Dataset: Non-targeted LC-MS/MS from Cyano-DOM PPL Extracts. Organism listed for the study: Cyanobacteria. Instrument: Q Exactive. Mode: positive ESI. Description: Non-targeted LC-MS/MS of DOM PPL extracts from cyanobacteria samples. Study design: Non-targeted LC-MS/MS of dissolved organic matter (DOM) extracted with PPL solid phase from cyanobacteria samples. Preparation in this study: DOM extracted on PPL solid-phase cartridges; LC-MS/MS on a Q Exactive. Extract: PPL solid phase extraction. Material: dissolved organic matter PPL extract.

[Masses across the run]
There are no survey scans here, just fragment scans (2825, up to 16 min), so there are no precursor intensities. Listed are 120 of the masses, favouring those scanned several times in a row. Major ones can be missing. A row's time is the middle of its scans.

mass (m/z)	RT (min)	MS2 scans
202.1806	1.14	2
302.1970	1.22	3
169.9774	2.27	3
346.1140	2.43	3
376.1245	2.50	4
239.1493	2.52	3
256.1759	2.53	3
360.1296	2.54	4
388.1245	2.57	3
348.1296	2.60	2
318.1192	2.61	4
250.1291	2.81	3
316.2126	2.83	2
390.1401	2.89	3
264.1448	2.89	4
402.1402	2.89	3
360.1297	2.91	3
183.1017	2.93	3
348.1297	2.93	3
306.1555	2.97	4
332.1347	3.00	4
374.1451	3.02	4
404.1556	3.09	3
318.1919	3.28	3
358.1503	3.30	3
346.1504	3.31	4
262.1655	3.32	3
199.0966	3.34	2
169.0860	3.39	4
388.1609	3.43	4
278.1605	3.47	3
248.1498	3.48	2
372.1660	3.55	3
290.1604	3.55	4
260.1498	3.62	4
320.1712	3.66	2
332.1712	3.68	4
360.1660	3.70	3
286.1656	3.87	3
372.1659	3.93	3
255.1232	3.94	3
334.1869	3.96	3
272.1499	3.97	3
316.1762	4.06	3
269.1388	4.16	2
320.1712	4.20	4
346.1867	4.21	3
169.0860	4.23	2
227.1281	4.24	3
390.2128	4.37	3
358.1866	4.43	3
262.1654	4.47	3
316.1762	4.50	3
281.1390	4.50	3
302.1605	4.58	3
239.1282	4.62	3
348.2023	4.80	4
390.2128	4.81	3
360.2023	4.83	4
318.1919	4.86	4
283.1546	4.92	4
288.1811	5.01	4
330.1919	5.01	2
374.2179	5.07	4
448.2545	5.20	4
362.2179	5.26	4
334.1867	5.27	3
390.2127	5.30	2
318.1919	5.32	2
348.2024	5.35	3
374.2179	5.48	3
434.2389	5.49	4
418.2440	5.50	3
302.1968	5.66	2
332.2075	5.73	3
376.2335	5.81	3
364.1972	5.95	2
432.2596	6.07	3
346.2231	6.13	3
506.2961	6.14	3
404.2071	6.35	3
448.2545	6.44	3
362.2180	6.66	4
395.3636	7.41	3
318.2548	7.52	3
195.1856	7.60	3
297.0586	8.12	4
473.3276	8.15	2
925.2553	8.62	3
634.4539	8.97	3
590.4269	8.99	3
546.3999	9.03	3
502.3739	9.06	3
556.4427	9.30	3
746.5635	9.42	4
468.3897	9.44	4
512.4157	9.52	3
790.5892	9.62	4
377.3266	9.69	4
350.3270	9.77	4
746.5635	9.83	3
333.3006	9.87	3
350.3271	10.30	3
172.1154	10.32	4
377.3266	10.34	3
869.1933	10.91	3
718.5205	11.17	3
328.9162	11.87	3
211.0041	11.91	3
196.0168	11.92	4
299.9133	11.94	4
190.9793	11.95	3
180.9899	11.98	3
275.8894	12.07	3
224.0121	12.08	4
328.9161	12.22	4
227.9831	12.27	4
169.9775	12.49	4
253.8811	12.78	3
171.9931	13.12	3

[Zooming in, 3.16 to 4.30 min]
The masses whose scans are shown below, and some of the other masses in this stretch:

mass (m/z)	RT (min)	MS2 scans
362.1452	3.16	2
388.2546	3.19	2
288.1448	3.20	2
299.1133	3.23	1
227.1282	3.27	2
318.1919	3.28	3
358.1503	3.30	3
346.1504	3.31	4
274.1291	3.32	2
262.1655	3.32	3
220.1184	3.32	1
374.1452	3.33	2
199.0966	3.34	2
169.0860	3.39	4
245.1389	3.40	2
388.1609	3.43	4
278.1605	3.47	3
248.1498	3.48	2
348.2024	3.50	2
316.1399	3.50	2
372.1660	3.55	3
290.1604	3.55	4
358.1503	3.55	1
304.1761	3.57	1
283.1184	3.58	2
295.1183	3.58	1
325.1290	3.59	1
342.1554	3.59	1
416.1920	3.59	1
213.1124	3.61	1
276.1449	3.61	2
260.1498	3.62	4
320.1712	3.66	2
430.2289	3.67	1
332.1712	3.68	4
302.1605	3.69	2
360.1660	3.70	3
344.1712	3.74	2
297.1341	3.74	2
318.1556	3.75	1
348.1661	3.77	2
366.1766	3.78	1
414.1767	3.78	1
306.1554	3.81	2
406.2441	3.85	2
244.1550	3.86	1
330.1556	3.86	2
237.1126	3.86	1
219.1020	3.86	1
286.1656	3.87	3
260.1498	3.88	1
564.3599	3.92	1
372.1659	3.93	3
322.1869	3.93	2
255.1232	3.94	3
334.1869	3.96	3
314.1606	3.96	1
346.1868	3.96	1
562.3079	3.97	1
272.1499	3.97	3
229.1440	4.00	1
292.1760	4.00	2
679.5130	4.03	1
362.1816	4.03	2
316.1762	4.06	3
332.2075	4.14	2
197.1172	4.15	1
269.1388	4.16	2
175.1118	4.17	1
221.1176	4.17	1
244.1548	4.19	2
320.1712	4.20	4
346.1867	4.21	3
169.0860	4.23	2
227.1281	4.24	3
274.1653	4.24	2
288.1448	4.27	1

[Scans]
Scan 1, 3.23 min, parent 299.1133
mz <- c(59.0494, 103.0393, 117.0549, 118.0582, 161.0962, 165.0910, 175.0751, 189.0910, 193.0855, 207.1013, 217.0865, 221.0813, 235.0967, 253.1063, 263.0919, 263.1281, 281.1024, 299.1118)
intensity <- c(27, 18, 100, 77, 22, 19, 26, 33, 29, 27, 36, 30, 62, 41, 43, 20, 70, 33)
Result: Composition C14H19O7+; not identified further. (p = 0.99).
Assigned peaks:
  m/z 299.1118 C14H19O7+ (precursor)
  m/z 281.1024 C14H17O6+ loss of H2O
  m/z 263.0919 C14H15O5+ loss of 2 H2O
  m/z 253.1063 C13H17O5+ loss of CH2O2
  m/z 235.0967 C13H15O4+ loss of CH2O2 + H2O
  m/z 221.0813 C12H13O4+ loss of C2H6O3
  m/z 217.0865 C13H13O3+
  m/z 207.1013 C12H15O3+ loss of C2H4O4
  m/z 193.0855 C11H13O3+
  m/z 189.0910 C12H13O2+
  m/z 175.0751 C11H11O2+
  m/z 165.0910 C10H13O2+
  m/z 161.0962 C11H13O+
  m/z 117.0549 C5H9O3+
  m/z 103.0393 C4H7O3+
  m/z 59.0494 C3H7O+

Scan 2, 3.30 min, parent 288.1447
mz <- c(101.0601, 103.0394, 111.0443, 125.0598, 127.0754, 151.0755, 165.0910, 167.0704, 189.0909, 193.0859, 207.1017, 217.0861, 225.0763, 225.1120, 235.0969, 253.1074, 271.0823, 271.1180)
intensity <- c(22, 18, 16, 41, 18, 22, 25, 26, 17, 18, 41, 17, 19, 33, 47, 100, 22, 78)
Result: Composition C13H22NO6+; not identified further. (p = 1.00).
Assigned peaks:
  m/z 271.1180 C13H19O6+ loss of NH3
  m/z 253.1074 C13H17O5+ loss of H2O + NH3
  m/z 235.0969 C13H15O4+ loss of 2 H2O + NH3
  m/z 225.1120 C12H17O4+ loss of CH5NO2
  m/z 225.0763 C11H13O5+
  m/z 217.0861 C13H13O3+
  m/z 207.1017 C12H15O3+
  m/z 193.0859 C11H13O3+
  m/z 189.0909 C12H13O2+
  m/z 167.0704 C9H11O3+
  m/z 165.0910 C10H13O2+
  m/z 151.0755 C9H11O2+
  m/z 127.0754 C7H11O2+
  m/z 125.0598 C7H9O2+
  m/z 111.0443 C6H7O2+
  m/z 103.0394 C4H7O3+
  m/z 101.0601 C5H9O2+

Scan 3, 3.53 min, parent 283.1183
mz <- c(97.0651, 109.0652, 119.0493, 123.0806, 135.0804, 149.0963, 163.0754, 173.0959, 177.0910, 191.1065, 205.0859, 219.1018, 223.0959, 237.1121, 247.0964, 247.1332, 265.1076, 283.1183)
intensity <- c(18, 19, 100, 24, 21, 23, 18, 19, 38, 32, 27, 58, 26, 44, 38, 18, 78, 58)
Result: Composition C14H19O6+; not identified further. (p = 0.99).
Assigned peaks:
  m/z 283.1183 C14H19O6+ (precursor)
  m/z 265.1076 C14H17O5+ loss of H2O
  m/z 247.0964 C14H15O4+ loss of 2 H2O
  m/z 237.1121 C13H17O4+ loss of CH2O2
  m/z 223.0959 C12H15O4+ loss of C2H4O2
  m/z 219.1018 C13H15O3+ loss of CH2O2 + H2O
  m/z 205.0859 C12H13O3+ loss of C2H6O3
  m/z 191.1065 C12H15O2+ loss of C2H4O4
  m/z 177.0910 C11H13O2+
  m/z 173.0959 C12H13O+
  m/z 163.0754 C10H11O2+
  m/z 149.0963 C10H13O+
  m/z 135.0804 C9H11O+
  m/z 123.0806 C8H11O+
  m/z 119.0493 C8H7O+
  m/z 109.0652 C7H9O+
  m/z 97.0651 C6H9O+

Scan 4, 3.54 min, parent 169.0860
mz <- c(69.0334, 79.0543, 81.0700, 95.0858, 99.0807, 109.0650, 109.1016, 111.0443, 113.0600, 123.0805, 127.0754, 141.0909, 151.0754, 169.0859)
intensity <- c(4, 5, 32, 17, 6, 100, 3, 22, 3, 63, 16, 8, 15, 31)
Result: Level 3: related to the [M+H-H2O]+ ion of 3-hydroxy-4,6-nonadienoic acid, CCC=CC=CC(O)CC(=O)O, with +O (+15.9949 Da). Ion formula C9H13O3+. The formula is firmer than the structure.
Assigned peaks:
  m/z 169.0859 C9H13O3+ (precursor)
  m/z 151.0754 C9H11O2+ loss of H2O
  m/z 127.0754 C7H11O2+ loss of C2H2O
  m/z 123.0805 C8H11O+ loss of CH2O2
  m/z 111.0443 C6H7O2+ loss of C3H6O
  m/z 109.0650 C7H9O+ loss of C2H4O2
  m/z 81.0700 C6H9+ loss of C3H4O3
  m/z 79.0543 C6H7+ loss of C3H6O3
  m/z 69.0334 C4H5O+

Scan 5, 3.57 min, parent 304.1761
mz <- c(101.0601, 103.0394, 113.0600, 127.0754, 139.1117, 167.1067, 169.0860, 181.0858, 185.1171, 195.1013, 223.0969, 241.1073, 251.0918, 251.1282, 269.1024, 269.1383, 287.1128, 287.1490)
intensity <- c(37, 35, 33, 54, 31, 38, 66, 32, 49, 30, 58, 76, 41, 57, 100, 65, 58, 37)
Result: Composition C14H26NO6+; not identified further. (p = 1.00).
Assigned peaks:
  m/z 287.1490 C14H23O6+ loss of NH3
  m/z 269.1383 C14H21O5+ loss of H2O + NH3
  m/z 251.1282 C14H19O4+ loss of 2 H2O + NH3
  m/z 241.1073 C12H17O5+
  m/z 223.0969 C12H15O4+
  m/z 195.1013 C11H15O3+
  m/z 185.1171 C10H17O3+
  m/z 169.0860 C9H13O3+
  m/z 167.1067 C10H15O2+
  m/z 139.1117 C9H15O+
  m/z 127.0754 C7H11O2+
  m/z 113.0600 C6H9O2+
  m/z 103.0394 C4H7O3+
  m/z 101.0601 C5H9O2+

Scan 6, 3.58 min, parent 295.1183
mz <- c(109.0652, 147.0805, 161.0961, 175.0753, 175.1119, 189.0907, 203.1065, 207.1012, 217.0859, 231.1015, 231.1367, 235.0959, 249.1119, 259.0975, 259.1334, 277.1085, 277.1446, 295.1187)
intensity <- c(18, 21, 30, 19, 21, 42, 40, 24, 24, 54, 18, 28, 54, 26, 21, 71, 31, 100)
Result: Composition C15H19O6+; not identified further. (p = 0.99).
Assigned peaks:
  m/z 295.1187 C15H19O6+ (precursor)
  m/z 277.1085 C15H17O5+ loss of H2O
  m/z 259.0975 C15H15O4+ loss of 2 H2O
  m/z 249.1119 C14H17O4+ loss of CH2O2
  m/z 235.0959 C13H15O4+ loss of C2H4O2
  m/z 231.1015 C14H15O3+ loss of CH2O2 + H2O
  m/z 217.0859 C13H13O3+ loss of C2H6O3
  m/z 207.1012 C12H15O3+ loss of C3H4O3
  m/z 203.1065 C13H15O2+ loss of C2H4O4
  m/z 189.0907 C12H13O2+
  m/z 175.1119 C12H15O+
  m/z 175.0753 C11H11O2+
  m/z 161.0961 C11H13O+
  m/z 147.0805 C10H11O+
  m/z 109.0652 C7H9O+

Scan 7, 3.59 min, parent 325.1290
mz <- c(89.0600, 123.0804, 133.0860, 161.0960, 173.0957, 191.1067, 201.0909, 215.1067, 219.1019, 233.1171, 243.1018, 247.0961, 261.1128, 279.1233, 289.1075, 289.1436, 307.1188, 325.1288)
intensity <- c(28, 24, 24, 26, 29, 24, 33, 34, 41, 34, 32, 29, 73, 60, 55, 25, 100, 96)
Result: Composition C16H21O7+; not identified further. (p = 1.00).
Assigned peaks:
  m/z 325.1288 C16H21O7+ (precursor)
  m/z 307.1188 C16H19O6+ loss of H2O
  m/z 289.1075 C16H17O5+ loss of 2 H2O
  m/z 279.1233 C15H19O5+ loss of CH2O2
  m/z 261.1128 C15H17O4+ loss of CH2O2 + H2O
  m/z 247.0961 C14H15O4+ loss of C2H6O3
  m/z 243.1018 C15H15O3+
  m/z 233.1171 C14H17O3+ loss of C2H4O4
  m/z 219.1019 C13H15O3+
  m/z 215.1067 C14H15O2+
  m/z 201.0909 C13H13O2+
  m/z 191.1067 C12H15O2+
  m/z 173.0957 C12H13O+
  m/z 161.0960 C11H13O+
  m/z 133.0860 C6H13O3+
  m/z 123.0804 C8H11O+
  m/z 89.0600 C4H9O2+

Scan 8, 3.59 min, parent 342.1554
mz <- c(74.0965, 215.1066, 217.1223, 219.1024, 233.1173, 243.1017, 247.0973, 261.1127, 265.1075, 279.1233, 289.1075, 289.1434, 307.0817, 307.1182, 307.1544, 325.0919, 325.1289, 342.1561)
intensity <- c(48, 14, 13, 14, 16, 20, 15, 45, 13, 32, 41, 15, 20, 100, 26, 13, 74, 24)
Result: Composition C16H24NO7+; not identified further. (p = 1.00).
Assigned peaks:
  m/z 342.1561 C16H24NO7+ (precursor)
  m/z 325.1289 C16H21O7+ loss of NH3
  m/z 307.1182 C16H19O6+ loss of H2O + NH3
  m/z 289.1075 C16H17O5+ loss of 2 H2O + NH3
  m/z 279.1233 C15H19O5+ loss of CH5NO2
  m/z 265.1075 C14H17O5+ loss of C2H7NO2
  m/z 261.1127 C15H17O4+
  m/z 247.0973 C14H15O4+
  m/z 243.1017 C15H15O3+
  m/z 233.1173 C14H17O3+
  m/z 219.1024 C13H15O3+
  m/z 217.1223 C14H17O2+
  m/z 215.1066 C14H15O2+

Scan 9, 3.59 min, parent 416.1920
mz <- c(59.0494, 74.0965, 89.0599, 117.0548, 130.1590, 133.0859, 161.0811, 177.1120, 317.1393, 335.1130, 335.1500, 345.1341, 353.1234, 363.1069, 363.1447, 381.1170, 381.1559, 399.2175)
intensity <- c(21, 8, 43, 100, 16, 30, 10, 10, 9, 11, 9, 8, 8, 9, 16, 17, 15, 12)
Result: Ion formula probably C19H30NO9+. (p = 0.56).
Possible structures for C19H26O9 [M+NH4]+ (probability):
  COC(=O)COCCOCCOCCOCCOC(=O)C(=O)c1ccccc1: 0.31
  something else: 0.69
Assigned peaks:
  m/z 381.1559 C19H25O8+ loss of H2O + NH3
  m/z 363.1447 C19H23O7+ loss of 2 H2O + NH3
  m/z 353.1234 C17H21O8+
  m/z 345.1341 C19H21O6+
  m/z 335.1500 C18H23O6+
  m/z 335.1130 C17H19O7+
  m/z 317.1393 C18H21O5+
  m/z 177.1120 C8H17O4+
  m/z 161.0811 C7H13O4+
  m/z 133.0859 C6H13O3+
  m/z 117.0548 C5H9O3+
  m/z 89.0599 C4H9O2+
  m/z 59.0494 C3H7O+

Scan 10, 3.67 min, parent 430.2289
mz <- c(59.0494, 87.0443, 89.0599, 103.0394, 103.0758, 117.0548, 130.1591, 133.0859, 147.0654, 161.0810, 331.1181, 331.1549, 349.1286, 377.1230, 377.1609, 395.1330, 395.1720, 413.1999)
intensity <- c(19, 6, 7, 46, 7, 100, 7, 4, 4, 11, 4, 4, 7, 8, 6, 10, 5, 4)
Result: Likely formula C17H32O11 ([M+NH4]+, ion C17H36NO11+). (p = 0.97). Likely class: Carboxylic acids and derivatives.
Possible structures for C17H32O11 [M+NH4]+ (probability):
  COC(=O)COCCOCCOCCOCCOCCOCCOCC(=O)O: 0.44
  something else: 0.56
Assigned peaks:
  m/z 161.0810 C7H13O4+
  m/z 147.0654 C6H11O4+
  m/z 117.0548 C5H9O3+
  m/z 103.0758 C5H11O2+
  m/z 103.0394 C4H7O3+
  m/z 89.0599 C4H9O2+
  m/z 87.0443 C4H7O2+
  m/z 59.0494 C3H7O+

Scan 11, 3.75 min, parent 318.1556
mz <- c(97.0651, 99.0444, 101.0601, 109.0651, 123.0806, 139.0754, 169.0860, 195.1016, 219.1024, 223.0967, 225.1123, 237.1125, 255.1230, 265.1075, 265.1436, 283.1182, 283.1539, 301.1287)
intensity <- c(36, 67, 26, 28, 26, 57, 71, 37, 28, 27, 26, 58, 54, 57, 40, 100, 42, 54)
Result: Likely formula C14H20O7 ([M+NH4]+, ion C14H24NO7+). (p = 0.99).
Assigned peaks:
  m/z 301.1287 C14H21O7+ loss of NH3
  m/z 283.1182 C14H19O6+ loss of H2O + NH3
  m/z 265.1075 C14H17O5+ loss of 2 H2O + NH3
  m/z 255.1230 C13H19O5+ loss of CH5NO2
  m/z 237.1125 C13H17O4+
  m/z 225.1123 C12H17O4+ loss of C2H7NO3
  m/z 223.0967 C12H15O4+
  m/z 219.1024 C13H15O3+
  m/z 195.1016 C11H15O3+
  m/z 169.0860 C9H13O3+
  m/z 139.0754 C8H11O2+
  m/z 123.0806 C8H11O+
  m/z 109.0651 C7H9O+
  m/z 101.0601 C5H9O2+
  m/z 99.0444 C5H7O2+
  m/z 97.0651 C6H9O+

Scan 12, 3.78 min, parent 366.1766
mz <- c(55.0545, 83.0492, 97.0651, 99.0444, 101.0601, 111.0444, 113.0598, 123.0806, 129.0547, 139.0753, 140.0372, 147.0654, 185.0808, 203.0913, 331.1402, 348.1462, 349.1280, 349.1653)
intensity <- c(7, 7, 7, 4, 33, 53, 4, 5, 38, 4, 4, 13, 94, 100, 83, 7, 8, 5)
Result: Likely formula C15H24O9 ([M+NH4]+, ion C15H28NO9+). (p = 0.97).
Possible structures for C15H24O9 [M+NH4]+ (probability):
  O=C(O)CCCCC(=O)OCC(CO)OC(=O)CCCCC(=O)O: 0.30
  O=C(O)CCCCC(=O)OCC(O)COC(=O)CCCCC(=O)O (in silico): 0.10
  something else: 0.60
Assigned peaks:
  m/z 331.1402 C15H23O8+ loss of H2O + NH3
  m/z 203.0913 C9H15O5+
  m/z 185.0808 C9H13O4+
  m/z 147.0654 C6H11O4+
  m/z 129.0547 C6H9O3+
  m/z 123.0806 C8H11O+
  m/z 113.0598 C6H9O2+
  m/z 111.0444 C6H7O2+
  m/z 101.0601 C5H9O2+
  m/z 97.0651 C6H9O+
  m/z 83.0492 C5H7O+
  m/z 55.0545 C4H7+

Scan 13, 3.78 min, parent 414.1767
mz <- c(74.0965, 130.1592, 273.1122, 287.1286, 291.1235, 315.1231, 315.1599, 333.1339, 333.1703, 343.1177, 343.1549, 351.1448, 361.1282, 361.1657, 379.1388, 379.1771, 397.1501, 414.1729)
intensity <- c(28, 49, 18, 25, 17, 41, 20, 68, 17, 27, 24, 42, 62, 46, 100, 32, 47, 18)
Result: Composition C19H28NO9+; not identified further. (p = 1.00).
Assigned peaks:
  m/z 414.1729 C19H28NO9+ (precursor)
  m/z 397.1501 C19H25O9+ loss of NH3
  m/z 379.1388 C19H23O8+ loss of H2O + NH3
  m/z 361.1282 C19H21O7+ loss of 2 H2O + NH3
  m/z 351.1448 C18H23O7+ loss of CH5NO2
  m/z 343.1177 C19H19O6+
  m/z 333.1339 C18H21O6+
  m/z 315.1231 C18H19O5+
  m/z 291.1235 C16H19O5+
  m/z 287.1286 C17H19O4+
  m/z 273.1122 C16H17O4+

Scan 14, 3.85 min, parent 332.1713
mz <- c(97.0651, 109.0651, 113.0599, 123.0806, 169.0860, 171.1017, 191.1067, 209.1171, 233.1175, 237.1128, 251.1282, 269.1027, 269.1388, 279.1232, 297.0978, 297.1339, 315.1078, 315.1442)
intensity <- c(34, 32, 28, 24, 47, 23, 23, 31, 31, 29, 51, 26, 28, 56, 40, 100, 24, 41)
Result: Composition C15H26NO7+; not identified further. (p = 1.00).
Assigned peaks:
  m/z 315.1442 C15H23O7+ loss of NH3
  m/z 297.1339 C15H21O6+ loss of H2O + NH3
  m/z 279.1232 C15H19O5+ loss of 2 H2O + NH3
  m/z 269.1388 C14H21O5+ loss of CH5NO2
  m/z 269.1027 C13H17O6+
  m/z 251.1282 C14H19O4+
  m/z 237.1128 C13H17O4+
  m/z 233.1175 C14H17O3+
  m/z 209.1171 C12H17O3+
  m/z 191.1067 C12H15O2+
  m/z 171.1017 C9H15O3+
  m/z 169.0860 C9H13O3+
  m/z 123.0806 C8H11O+
  m/z 113.0599 C6H9O2+
  m/z 109.0651 C7H9O+
  m/z 97.0651 C6H9O+

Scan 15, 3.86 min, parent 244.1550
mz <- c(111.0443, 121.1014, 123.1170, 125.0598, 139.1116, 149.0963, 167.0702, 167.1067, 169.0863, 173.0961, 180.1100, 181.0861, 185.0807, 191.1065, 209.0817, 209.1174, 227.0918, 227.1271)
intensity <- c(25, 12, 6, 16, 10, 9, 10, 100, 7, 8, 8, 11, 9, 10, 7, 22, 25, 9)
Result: Composition C12H22NO4+; not identified further. (p = 1.00).
Assigned peaks:
  m/z 227.1271 C12H19O4+ loss of NH3
  m/z 209.1174 C12H17O3+ loss of H2O + NH3
  m/z 191.1065 C12H15O2+ loss of 2 H2O + NH3
  m/z 185.0807 C9H13O4+ loss of C3H9N
  m/z 181.0861 C10H13O3+
  m/z 173.0961 C12H13O+
  m/z 169.0863 C9H13O3+ loss of C3H9NO
  m/z 167.1067 C10H15O2+ loss of C2H7NO2
  m/z 167.0702 C9H11O3+
  m/z 149.0963 C10H13O+
  m/z 139.1116 C9H15O+
  m/z 125.0598 C7H9O2+
  m/z 123.1170 C9H15+
  m/z 121.1014 C9H13+
  m/z 111.0443 C6H7O2+

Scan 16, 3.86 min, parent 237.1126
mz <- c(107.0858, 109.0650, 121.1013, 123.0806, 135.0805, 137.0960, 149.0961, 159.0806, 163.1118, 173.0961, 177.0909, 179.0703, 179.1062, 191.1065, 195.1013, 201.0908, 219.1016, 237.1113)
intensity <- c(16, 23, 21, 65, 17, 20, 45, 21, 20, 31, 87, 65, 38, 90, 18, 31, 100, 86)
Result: Composition C13H17O4+; not identified further. (p = 1.00).
Assigned peaks:
  m/z 237.1113 C13H17O4+ (precursor)
  m/z 219.1016 C13H15O3+ loss of H2O
  m/z 201.0908 C13H13O2+ loss of 2 H2O
  m/z 195.1013 C11H15O3+ loss of C2H2O
  m/z 191.1065 C12H15O2+ loss of CH2O2
  m/z 179.1062 C11H15O2+ loss of C2H2O2
  m/z 179.0703 C10H11O3+ loss of C3H6O
  m/z 177.0909 C11H13O2+ loss of C2H4O2
  m/z 173.0961 C12H13O+ loss of CH2O2 + H2O
  m/z 163.1118 C11H15O+ loss of C2H2O3
  m/z 159.0806 C11H11O+ loss of C2H6O3
  m/z 149.0961 C10H13O+ loss of C3H4O3
  m/z 137.0960 C9H13O+
  m/z 135.0805 C9H11O+
  m/z 123.0806 C8H11O+
  m/z 121.1013 C9H13+
  m/z 109.0650 C7H9O+
  m/z 107.0858 C8H11+

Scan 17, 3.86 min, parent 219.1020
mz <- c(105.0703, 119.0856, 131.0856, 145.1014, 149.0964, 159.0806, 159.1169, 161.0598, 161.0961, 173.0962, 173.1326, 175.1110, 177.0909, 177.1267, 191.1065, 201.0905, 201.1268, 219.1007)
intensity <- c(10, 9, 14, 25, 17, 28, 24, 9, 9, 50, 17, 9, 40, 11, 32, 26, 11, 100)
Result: Level 3: related to the [M+H-2H2O]+ ion of artemisinin, CC1CCC2C(C)C(=O)OC3OC4(C)CCC1C32OO4, with -C2H4 (-28.0313 Da). Ion formula C13H15O3+. The link is tentative.
Assigned peaks:
  m/z 219.1007 C13H15O3+ (precursor)
  m/z 201.0905 C13H13O2+ loss of H2O
  m/z 191.1065 C12H15O2+ loss of CO
  m/z 177.0909 C11H13O2+ loss of C2H2O
  m/z 175.1110 C12H15O+ loss of CO2
  m/z 173.0962 C12H13O+ loss of CH2O2
  m/z 161.0961 C11H13O+ loss of C2H2O2
  m/z 161.0598 C10H9O2+ loss of C3H6O
  m/z 159.0806 C11H11O+ loss of C2H4O2
  m/z 149.0964 C10H13O+ loss of C3H2O2
  m/z 145.1014 C11H13+ loss of C2H2O3
  m/z 131.0856 C10H11+ loss of C3H4O3
  m/z 119.0856 C9H11+
  m/z 105.0703 C8H9+

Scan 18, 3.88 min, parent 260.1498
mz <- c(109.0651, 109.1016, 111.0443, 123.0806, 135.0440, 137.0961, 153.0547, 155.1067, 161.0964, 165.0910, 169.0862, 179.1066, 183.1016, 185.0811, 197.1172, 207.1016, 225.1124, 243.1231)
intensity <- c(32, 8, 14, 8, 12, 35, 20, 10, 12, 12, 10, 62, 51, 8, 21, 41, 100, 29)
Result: Likely formula C12H18O5 ([M+NH4]+, ion C12H22NO5+). (p = 0.97).
Assigned peaks:
  m/z 243.1231 C12H19O5+ loss of NH3
  m/z 225.1124 C12H17O4+ loss of H2O + NH3
  m/z 207.1016 C12H15O3+ loss of 2 H2O + NH3
  m/z 197.1172 C11H17O3+ loss of CH5NO2
  m/z 185.0811 C9H13O4+ loss of C3H9NO
  m/z 183.1016 C10H15O3+ loss of C2H7NO2
  m/z 179.1066 C11H15O2+
  m/z 169.0862 C9H13O3+ loss of C3H9NO2
  m/z 165.0910 C10H13O2+
  m/z 161.0964 C11H13O+
  m/z 155.1067 C9H15O2+
  m/z 137.0961 C9H13O+
  m/z 135.0440 C8H7O2+
  m/z 123.0806 C8H11O+
  m/z 111.0443 C6H7O2+
  m/z 109.1016 C8H13+
  m/z 109.0651 C7H9O+

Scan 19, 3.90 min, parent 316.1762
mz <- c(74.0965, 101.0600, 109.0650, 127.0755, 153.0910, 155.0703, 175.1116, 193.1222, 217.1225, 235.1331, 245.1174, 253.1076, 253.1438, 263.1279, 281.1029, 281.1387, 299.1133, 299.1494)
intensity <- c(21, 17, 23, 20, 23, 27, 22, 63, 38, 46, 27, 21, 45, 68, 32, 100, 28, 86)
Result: Composition C15H26NO6+; not identified further. (p = 1.00).
Assigned peaks:
  m/z 299.1494 C15H23O6+ loss of NH3
  m/z 281.1387 C15H21O5+ loss of H2O + NH3
  m/z 263.1279 C15H19O4+ loss of 2 H2O + NH3
  m/z 253.1438 C14H21O4+ loss of CH5NO2
  m/z 253.1076 C13H17O5+
  m/z 245.1174 C15H17O3+
  m/z 235.1331 C14H19O3+
  m/z 217.1225 C14H17O2+
  m/z 193.1222 C12H17O2+
  m/z 175.1116 C12H15O+
  m/z 155.0703 C8H11O3+
  m/z 153.0910 C9H13O2+
  m/z 127.0755 C7H11O2+
  m/z 109.0650 C7H9O+
  m/z 101.0600 C5H9O2+

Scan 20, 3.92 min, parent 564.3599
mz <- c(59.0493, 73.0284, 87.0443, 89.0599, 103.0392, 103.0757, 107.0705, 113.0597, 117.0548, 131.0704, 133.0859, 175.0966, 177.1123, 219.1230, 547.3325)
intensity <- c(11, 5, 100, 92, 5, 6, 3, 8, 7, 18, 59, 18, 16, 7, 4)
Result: Likely dodecaethylene glycol, OCCOCCOCCOCCOCCOCCOCCOCCOCCOCCOCCOCCO (C24H50O13, [M+NH4]+). (p = 0.83).
Possible structures for C24H50O13 [M+NH4]+ (probability):
  dodecaethylene glycol, OCCOCCOCCOCCOCCOCCOCCOCCOCCOCCOCCOCCO: 0.83
  something else: 0.17
Assigned peaks:
  m/z 547.3325 C24H51O13+ loss of NH3
  m/z 219.1230 C10H19O5+
  m/z 177.1123 C8H17O4+ from *CCOCCOCCOCCO
  m/z 175.0966 C8H15O4+
  m/z 133.0859 C6H13O3+ from *CCOCCOCCO
  m/z 131.0704 C6H11O3+
  m/z 117.0548 C5H9O3+
  m/z 113.0597 C6H9O2+
  m/z 103.0757 C5H11O2+
  m/z 103.0392 C4H7O3+
  m/z 89.0599 C4H9O2+ from *CCOCCO
  m/z 87.0443 C4H7O2+
  m/z 73.0284 C3H5O2+
  m/z 59.0493 C3H7O+

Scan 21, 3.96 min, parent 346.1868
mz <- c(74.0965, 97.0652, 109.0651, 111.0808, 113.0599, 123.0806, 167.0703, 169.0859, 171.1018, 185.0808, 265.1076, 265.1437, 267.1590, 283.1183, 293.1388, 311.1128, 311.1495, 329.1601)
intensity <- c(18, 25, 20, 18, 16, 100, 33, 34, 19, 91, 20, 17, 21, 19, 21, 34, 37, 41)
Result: Composition C16H28NO7+; not identified further. (p = 1.00).
Assigned peaks:
  m/z 329.1601 C16H25O7+ loss of NH3
  m/z 311.1495 C16H23O6+ loss of H2O + NH3
  m/z 293.1388 C16H21O5+ loss of 2 H2O + NH3
  m/z 283.1183 C14H19O6+
  m/z 267.1590 C15H23O4+ loss of CH5NO3
  m/z 265.1437 C15H21O4+
  m/z 265.1076 C14H17O5+
  m/z 185.0808 C9H13O4+
  m/z 171.1018 C9H15O3+
  m/z 169.0859 C9H13O3+
  m/z 167.0703 C9H11O3+
  m/z 123.0806 C8H11O+
  m/z 113.0599 C6H9O2+
  m/z 111.0808 C7H11O+
  m/z 109.0651 C7H9O+
  m/z 97.0652 C6H9O+

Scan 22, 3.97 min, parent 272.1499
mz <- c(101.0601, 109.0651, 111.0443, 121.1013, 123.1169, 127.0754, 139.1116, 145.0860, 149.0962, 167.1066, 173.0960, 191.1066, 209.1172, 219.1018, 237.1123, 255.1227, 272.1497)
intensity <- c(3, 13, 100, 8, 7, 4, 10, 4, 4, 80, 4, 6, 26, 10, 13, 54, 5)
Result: Likely formula C13H18O5 ([M+NH4]+, ion C13H22NO5+). (p = 0.98).
Assigned peaks:
  m/z 272.1497 C13H22NO5+ (precursor)
  m/z 255.1227 C13H19O5+ loss of NH3
  m/z 237.1123 C13H17O4+ loss of H2O + NH3
  m/z 219.1018 C13H15O3+ loss of 2 H2O + NH3
  m/z 209.1172 C12H17O3+ loss of CH5NO2
  m/z 191.1066 C12H15O2+
  m/z 173.0960 C12H13O+
  m/z 167.1066 C10H15O2+
  m/z 145.0860 C7H13O3+
  m/z 139.1116 C9H15O+
  m/z 127.0754 C7H11O2+
  m/z 123.1169 C9H15+
  m/z 121.1013 C9H13+
  m/z 111.0443 C6H7O2+
  m/z 109.0651 C7H9O+

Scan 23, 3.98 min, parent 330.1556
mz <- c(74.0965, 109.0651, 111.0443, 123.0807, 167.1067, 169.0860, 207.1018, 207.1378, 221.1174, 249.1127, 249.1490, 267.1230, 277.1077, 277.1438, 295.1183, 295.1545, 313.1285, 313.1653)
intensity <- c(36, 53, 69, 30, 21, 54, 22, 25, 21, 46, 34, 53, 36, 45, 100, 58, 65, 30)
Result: Composition C15H24NO7+; not identified further. (p = 0.99).
Assigned peaks:
  m/z 313.1285 C15H21O7+ loss of NH3
  m/z 295.1183 C15H19O6+ loss of H2O + NH3
  m/z 277.1077 C15H17O5+ loss of 2 H2O + NH3
  m/z 267.1230 C14H19O5+ loss of CH5NO2
  m/z 249.1127 C14H17O4+
  m/z 221.1174 C13H17O3+
  m/z 207.1378 C13H19O2+
  m/z 207.1018 C12H15O3+
  m/z 169.0860 C9H13O3+
  m/z 167.1067 C10H15O2+
  m/z 123.0807 C8H11O+
  m/z 111.0443 C6H7O2+
  m/z 109.0651 C7H9O+

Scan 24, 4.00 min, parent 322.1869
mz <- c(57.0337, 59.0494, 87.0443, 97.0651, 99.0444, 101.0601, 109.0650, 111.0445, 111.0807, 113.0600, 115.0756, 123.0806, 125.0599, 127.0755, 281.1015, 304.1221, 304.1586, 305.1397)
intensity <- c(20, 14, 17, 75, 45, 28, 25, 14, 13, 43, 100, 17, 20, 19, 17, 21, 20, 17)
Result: Likely formula C14H24O7 ([M+NH4]+, ion C14H28NO7+). (p = 0.98).
Assigned peaks:
  m/z 127.0755 C7H11O2+
  m/z 125.0599 C7H9O2+
  m/z 123.0806 C8H11O+
  m/z 115.0756 C6H11O2+
  m/z 113.0600 C6H9O2+
  m/z 111.0807 C7H11O+
  m/z 111.0445 C6H7O2+
  m/z 109.0650 C7H9O+
  m/z 101.0601 C5H9O2+
  m/z 99.0444 C5H7O2+
  m/z 97.0651 C6H9O+
  m/z 87.0443 C4H7O2+
  m/z 59.0494 C3H7O+
  m/z 57.0337 C3H5O+

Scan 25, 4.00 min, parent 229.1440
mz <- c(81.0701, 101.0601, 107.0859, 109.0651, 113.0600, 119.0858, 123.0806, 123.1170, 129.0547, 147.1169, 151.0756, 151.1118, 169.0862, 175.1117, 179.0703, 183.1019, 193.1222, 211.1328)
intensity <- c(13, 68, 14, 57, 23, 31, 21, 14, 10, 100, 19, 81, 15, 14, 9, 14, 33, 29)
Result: Likely formula C12H20O4 ([M+H]+, ion C12H21O4+). (p = 0.97).
Assigned peaks:
  m/z 211.1328 C12H19O3+ loss of H2O
  m/z 193.1222 C12H17O2+ loss of 2 H2O
  m/z 183.1019 C10H15O3+ loss of C2H6O
  m/z 175.1117 C12H15O+ loss of 3 H2O
  m/z 169.0862 C9H13O3+ loss of C3H8O
  m/z 151.1118 C10H15O+ loss of C2H6O3
  m/z 151.0756 C9H11O2+
  m/z 147.1169 C11H15+
  m/z 129.0547 C6H9O3+
  m/z 123.1170 C9H15+
  m/z 123.0806 C8H11O+
  m/z 119.0858 C9H11+
  m/z 113.0600 C6H9O2+
  m/z 109.0651 C7H9O+
  m/z 107.0859 C8H11+
  m/z 101.0601 C5H9O2+
  m/z 81.0701 C6H9+

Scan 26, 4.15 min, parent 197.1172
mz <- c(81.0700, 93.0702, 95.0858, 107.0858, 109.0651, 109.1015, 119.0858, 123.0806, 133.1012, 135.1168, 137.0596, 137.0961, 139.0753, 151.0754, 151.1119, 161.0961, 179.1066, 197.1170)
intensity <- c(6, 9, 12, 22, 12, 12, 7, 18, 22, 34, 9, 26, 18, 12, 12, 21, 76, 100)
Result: Likely Loliolide, CC1(C)CC(O)CC2(C)OC(=O)C=C12 (C11H16O3, [M+H]+). (p = 0.82).
Possible structures for C11H16O3 [M+H]+ (probability):
  Loliolide, CC1(C)CC(O)CC2(C)OC(=O)C=C12: 0.82
  something else: 0.18
Assigned peaks:
  m/z 197.1170 C11H17O3+ (precursor)
  m/z 179.1066 C11H15O2+ loss of H2O
  m/z 161.0961 C11H13O+ loss of 2 H2O
  m/z 151.1119 C10H15O+ loss of CH2O2
  m/z 151.0754 C9H11O2+ loss of C2H6O
  m/z 139.0753 C8H11O2+ loss of C3H6O
  m/z 137.0961 C9H13O+ loss of C2H4O2
  m/z 137.0596 C8H9O2+ loss of C3H8O
  m/z 135.1168 C10H15+ loss of CH2O3
  m/z 133.1012 C10H13+ loss of CH2O2 + H2O
  m/z 123.0806 C8H11O+ loss of C3H6O2
  m/z 119.0858 C9H11+ loss of C2H6O3
  m/z 109.1015 C8H13+ loss of C3H4O3
  m/z 109.0651 C7H9O+ loss of C4H8O2
  m/z 107.0858 C8H11+ loss of C3H6O3
  m/z 95.0858 C7H11+
  m/z 93.0702 C7H9+
  m/z 81.0700 C6H9+

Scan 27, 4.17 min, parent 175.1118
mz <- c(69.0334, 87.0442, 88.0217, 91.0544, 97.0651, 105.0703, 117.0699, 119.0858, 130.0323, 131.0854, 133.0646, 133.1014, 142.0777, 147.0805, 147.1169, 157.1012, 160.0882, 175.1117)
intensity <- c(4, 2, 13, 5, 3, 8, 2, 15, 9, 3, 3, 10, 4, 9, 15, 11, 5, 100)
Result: Composition C12H15O+; not identified further. (p = 0.99).
Assigned peaks:
  m/z 175.1117 C12H15O+ (precursor)
  m/z 160.0882 C11H12O+•
  m/z 157.1012 C12H13+ loss of H2O
  m/z 147.1169 C11H15+ loss of CO
  m/z 147.0805 C10H11O+ loss of C2H4
  m/z 142.0777 C11H10+•
  m/z 133.1014 C10H13+ loss of C2H2O
  m/z 133.0646 C9H9O+ loss of C3H6
  m/z 131.0854 C10H11+ loss of C2H4O
  m/z 119.0858 C9H11+ loss of C3H4O
  m/z 117.0699 C9H9+ loss of C3H6O
  m/z 105.0703 C8H9+ loss of C4H6O
  m/z 97.0651 C6H9O+ loss of C6H6
  m/z 91.0544 C7H7+ loss of C5H8O
  m/z 69.0334 C4H5O+

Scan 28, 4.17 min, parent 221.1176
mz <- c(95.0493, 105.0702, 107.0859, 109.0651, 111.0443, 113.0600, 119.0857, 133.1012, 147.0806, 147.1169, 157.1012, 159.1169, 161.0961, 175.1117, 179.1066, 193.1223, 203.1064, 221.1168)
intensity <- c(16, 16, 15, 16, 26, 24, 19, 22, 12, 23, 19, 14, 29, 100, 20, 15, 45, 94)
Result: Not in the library, but it fragments like Terrecyclic Acid (C=C1C(=O)CC2C3CCC(C(=O)O)C12CC3(C)C) offset by -28.0313 = -C2H4. That gives C13H16O3 ([M+H]+). Treat the relationship as a lead only.
Assigned peaks:
  m/z 221.1168 C13H17O3+ (precursor)
  m/z 203.1064 C13H15O2+ loss of H2O
  m/z 193.1223 C12H17O2+ loss of CO
  m/z 179.1066 C11H15O2+ loss of C2H2O
  m/z 175.1117 C12H15O+ loss of CH2O2
  m/z 161.0961 C11H13O+ loss of C2H4O2
  m/z 159.1169 C12H15+ loss of CH2O3
  m/z 157.1012 C12H13+ loss of CH2O2 + H2O
  m/z 147.1169 C11H15+ loss of C2H2O3
  m/z 147.0806 C10H11O+ loss of C3H6O2
  m/z 133.1012 C10H13+ loss of C3H4O3
  m/z 119.0857 C9H11+
  m/z 109.0651 C7H9O+
  m/z 107.0859 C8H11+
  m/z 105.0702 C8H9+
  m/z 95.0493 C6H7O+

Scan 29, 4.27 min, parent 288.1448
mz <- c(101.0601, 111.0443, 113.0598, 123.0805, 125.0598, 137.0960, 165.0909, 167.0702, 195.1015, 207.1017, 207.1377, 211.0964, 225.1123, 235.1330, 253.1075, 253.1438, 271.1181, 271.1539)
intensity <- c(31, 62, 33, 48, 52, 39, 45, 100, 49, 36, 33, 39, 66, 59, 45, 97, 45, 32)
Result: Precursor loses NH3 to 271.1181, H2O + NH3 to 253.1075. Fragments with one fitting formula: 125.0598 C7H9O2+, 123.0805 C8H11O+, 113.0598 C6H9O2+, 111.0443 C6H7O2+, 101.0601 C5H9O2+. Formula: undetermined. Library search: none.

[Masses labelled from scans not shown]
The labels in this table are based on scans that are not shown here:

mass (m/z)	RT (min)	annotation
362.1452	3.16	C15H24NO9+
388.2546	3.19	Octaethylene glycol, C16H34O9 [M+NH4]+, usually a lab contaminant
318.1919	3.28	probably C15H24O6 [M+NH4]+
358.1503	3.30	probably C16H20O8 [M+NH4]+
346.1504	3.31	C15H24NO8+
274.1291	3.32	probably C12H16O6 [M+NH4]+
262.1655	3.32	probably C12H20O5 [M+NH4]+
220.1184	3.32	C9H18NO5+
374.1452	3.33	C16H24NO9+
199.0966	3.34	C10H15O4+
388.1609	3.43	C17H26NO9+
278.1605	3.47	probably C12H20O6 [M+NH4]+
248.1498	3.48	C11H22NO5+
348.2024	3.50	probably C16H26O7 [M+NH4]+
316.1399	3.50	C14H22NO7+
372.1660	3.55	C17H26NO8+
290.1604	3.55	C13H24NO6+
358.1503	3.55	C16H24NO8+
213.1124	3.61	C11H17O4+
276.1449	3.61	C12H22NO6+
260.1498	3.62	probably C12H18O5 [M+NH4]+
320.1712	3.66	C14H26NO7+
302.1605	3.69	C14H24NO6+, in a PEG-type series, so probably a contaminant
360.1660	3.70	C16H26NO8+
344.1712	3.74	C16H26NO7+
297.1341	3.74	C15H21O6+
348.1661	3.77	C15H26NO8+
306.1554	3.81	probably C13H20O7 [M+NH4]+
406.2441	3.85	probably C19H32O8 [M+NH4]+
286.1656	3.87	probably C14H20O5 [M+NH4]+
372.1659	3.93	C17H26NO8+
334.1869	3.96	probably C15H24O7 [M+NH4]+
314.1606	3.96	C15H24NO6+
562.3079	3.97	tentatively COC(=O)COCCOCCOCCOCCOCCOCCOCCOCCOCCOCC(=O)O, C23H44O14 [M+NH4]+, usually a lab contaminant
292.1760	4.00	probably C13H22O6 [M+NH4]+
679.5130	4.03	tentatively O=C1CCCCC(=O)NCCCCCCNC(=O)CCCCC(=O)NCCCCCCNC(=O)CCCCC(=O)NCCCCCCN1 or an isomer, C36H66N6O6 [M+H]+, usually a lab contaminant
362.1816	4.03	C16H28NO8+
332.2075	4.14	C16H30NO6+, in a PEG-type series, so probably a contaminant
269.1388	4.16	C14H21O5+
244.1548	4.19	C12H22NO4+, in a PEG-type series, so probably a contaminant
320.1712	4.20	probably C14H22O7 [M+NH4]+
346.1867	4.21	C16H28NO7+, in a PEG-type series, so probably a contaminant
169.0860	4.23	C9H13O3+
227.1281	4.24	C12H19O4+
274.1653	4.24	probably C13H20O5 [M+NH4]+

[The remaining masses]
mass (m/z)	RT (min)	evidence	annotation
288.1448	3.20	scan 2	C13H22NO6+
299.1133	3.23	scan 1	C14H19O7+
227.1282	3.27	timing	probably [M+H-H2O]+ of the molecule that gives 262.1655 (C12H20O5)
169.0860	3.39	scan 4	C9H13O3+
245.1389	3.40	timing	probably [M+H]+ of the molecule that gives 262.1655 (C12H20O5)
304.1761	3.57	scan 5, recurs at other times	C14H26NO6+ (perhaps background, or a peak's tail)
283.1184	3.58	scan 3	C14H19O6+
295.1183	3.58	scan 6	C15H19O6+
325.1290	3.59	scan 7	C16H21O7+
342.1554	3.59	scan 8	C16H24NO7+
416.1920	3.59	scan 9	tentatively C19H30NO9+
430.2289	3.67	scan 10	probably C17H32O11 [M+NH4]+
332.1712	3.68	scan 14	C15H26NO7+
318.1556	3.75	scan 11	probably C14H20O7 [M+NH4]+
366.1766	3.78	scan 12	probably C15H24O9 [M+NH4]+
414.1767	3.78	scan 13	C19H28NO9+
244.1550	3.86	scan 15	C12H22NO4+, in a PEG-type series, so probably a contaminant
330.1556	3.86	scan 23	C15H24NO7+
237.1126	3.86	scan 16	C13H17O4+
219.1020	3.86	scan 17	C13H15O3+
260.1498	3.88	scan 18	probably C12H18O5 [M+NH4]+
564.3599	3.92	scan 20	likely dodecaethylene glycol, C24H50O13 [M+NH4]+, usually a lab contaminant
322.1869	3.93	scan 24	probably C14H24O7 [M+NH4]+
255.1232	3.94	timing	probably [M+H]+ of the molecule that gives 272.1499 (C13H18O5), in a PEG-type series, so probably a contaminant
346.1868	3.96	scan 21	C16H28NO7+, in a PEG-type series, so probably a contaminant
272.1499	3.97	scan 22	probably C13H18O5 [M+NH4]+, in a PEG-type series, so probably a contaminant
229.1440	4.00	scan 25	probably C12H20O4 [M+H]+
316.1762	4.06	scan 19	C15H26NO6+, in a PEG-type series, so probably a contaminant
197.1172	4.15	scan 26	likely Loliolide, C11H16O3 [M+H]+
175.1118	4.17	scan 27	C12H15O+
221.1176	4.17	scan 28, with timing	probably [M+H-2H2O]+ of the molecule that gives 274.1653 (C13H20O5)
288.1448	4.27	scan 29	not assigned

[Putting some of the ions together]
- At 3.32 min, 3 masses probably come from one molecule, C12H20O5: 262.1655 [M+NH4]+, 245.1389 [M+H]+ and 227.1282 [M+H-H2O]+.
- At 3.97 min, 2 masses probably come from one molecule, C13H18O5, in a PEG-type series, so probably a contaminant: 272.1499 [M+NH4]+ and 255.1232 [M+H]+.
- At 4.24 min, 2 masses probably come from one molecule, C13H20O5: 274.1653 [M+NH4]+ and 221.1176 [M+H-2H2O]+.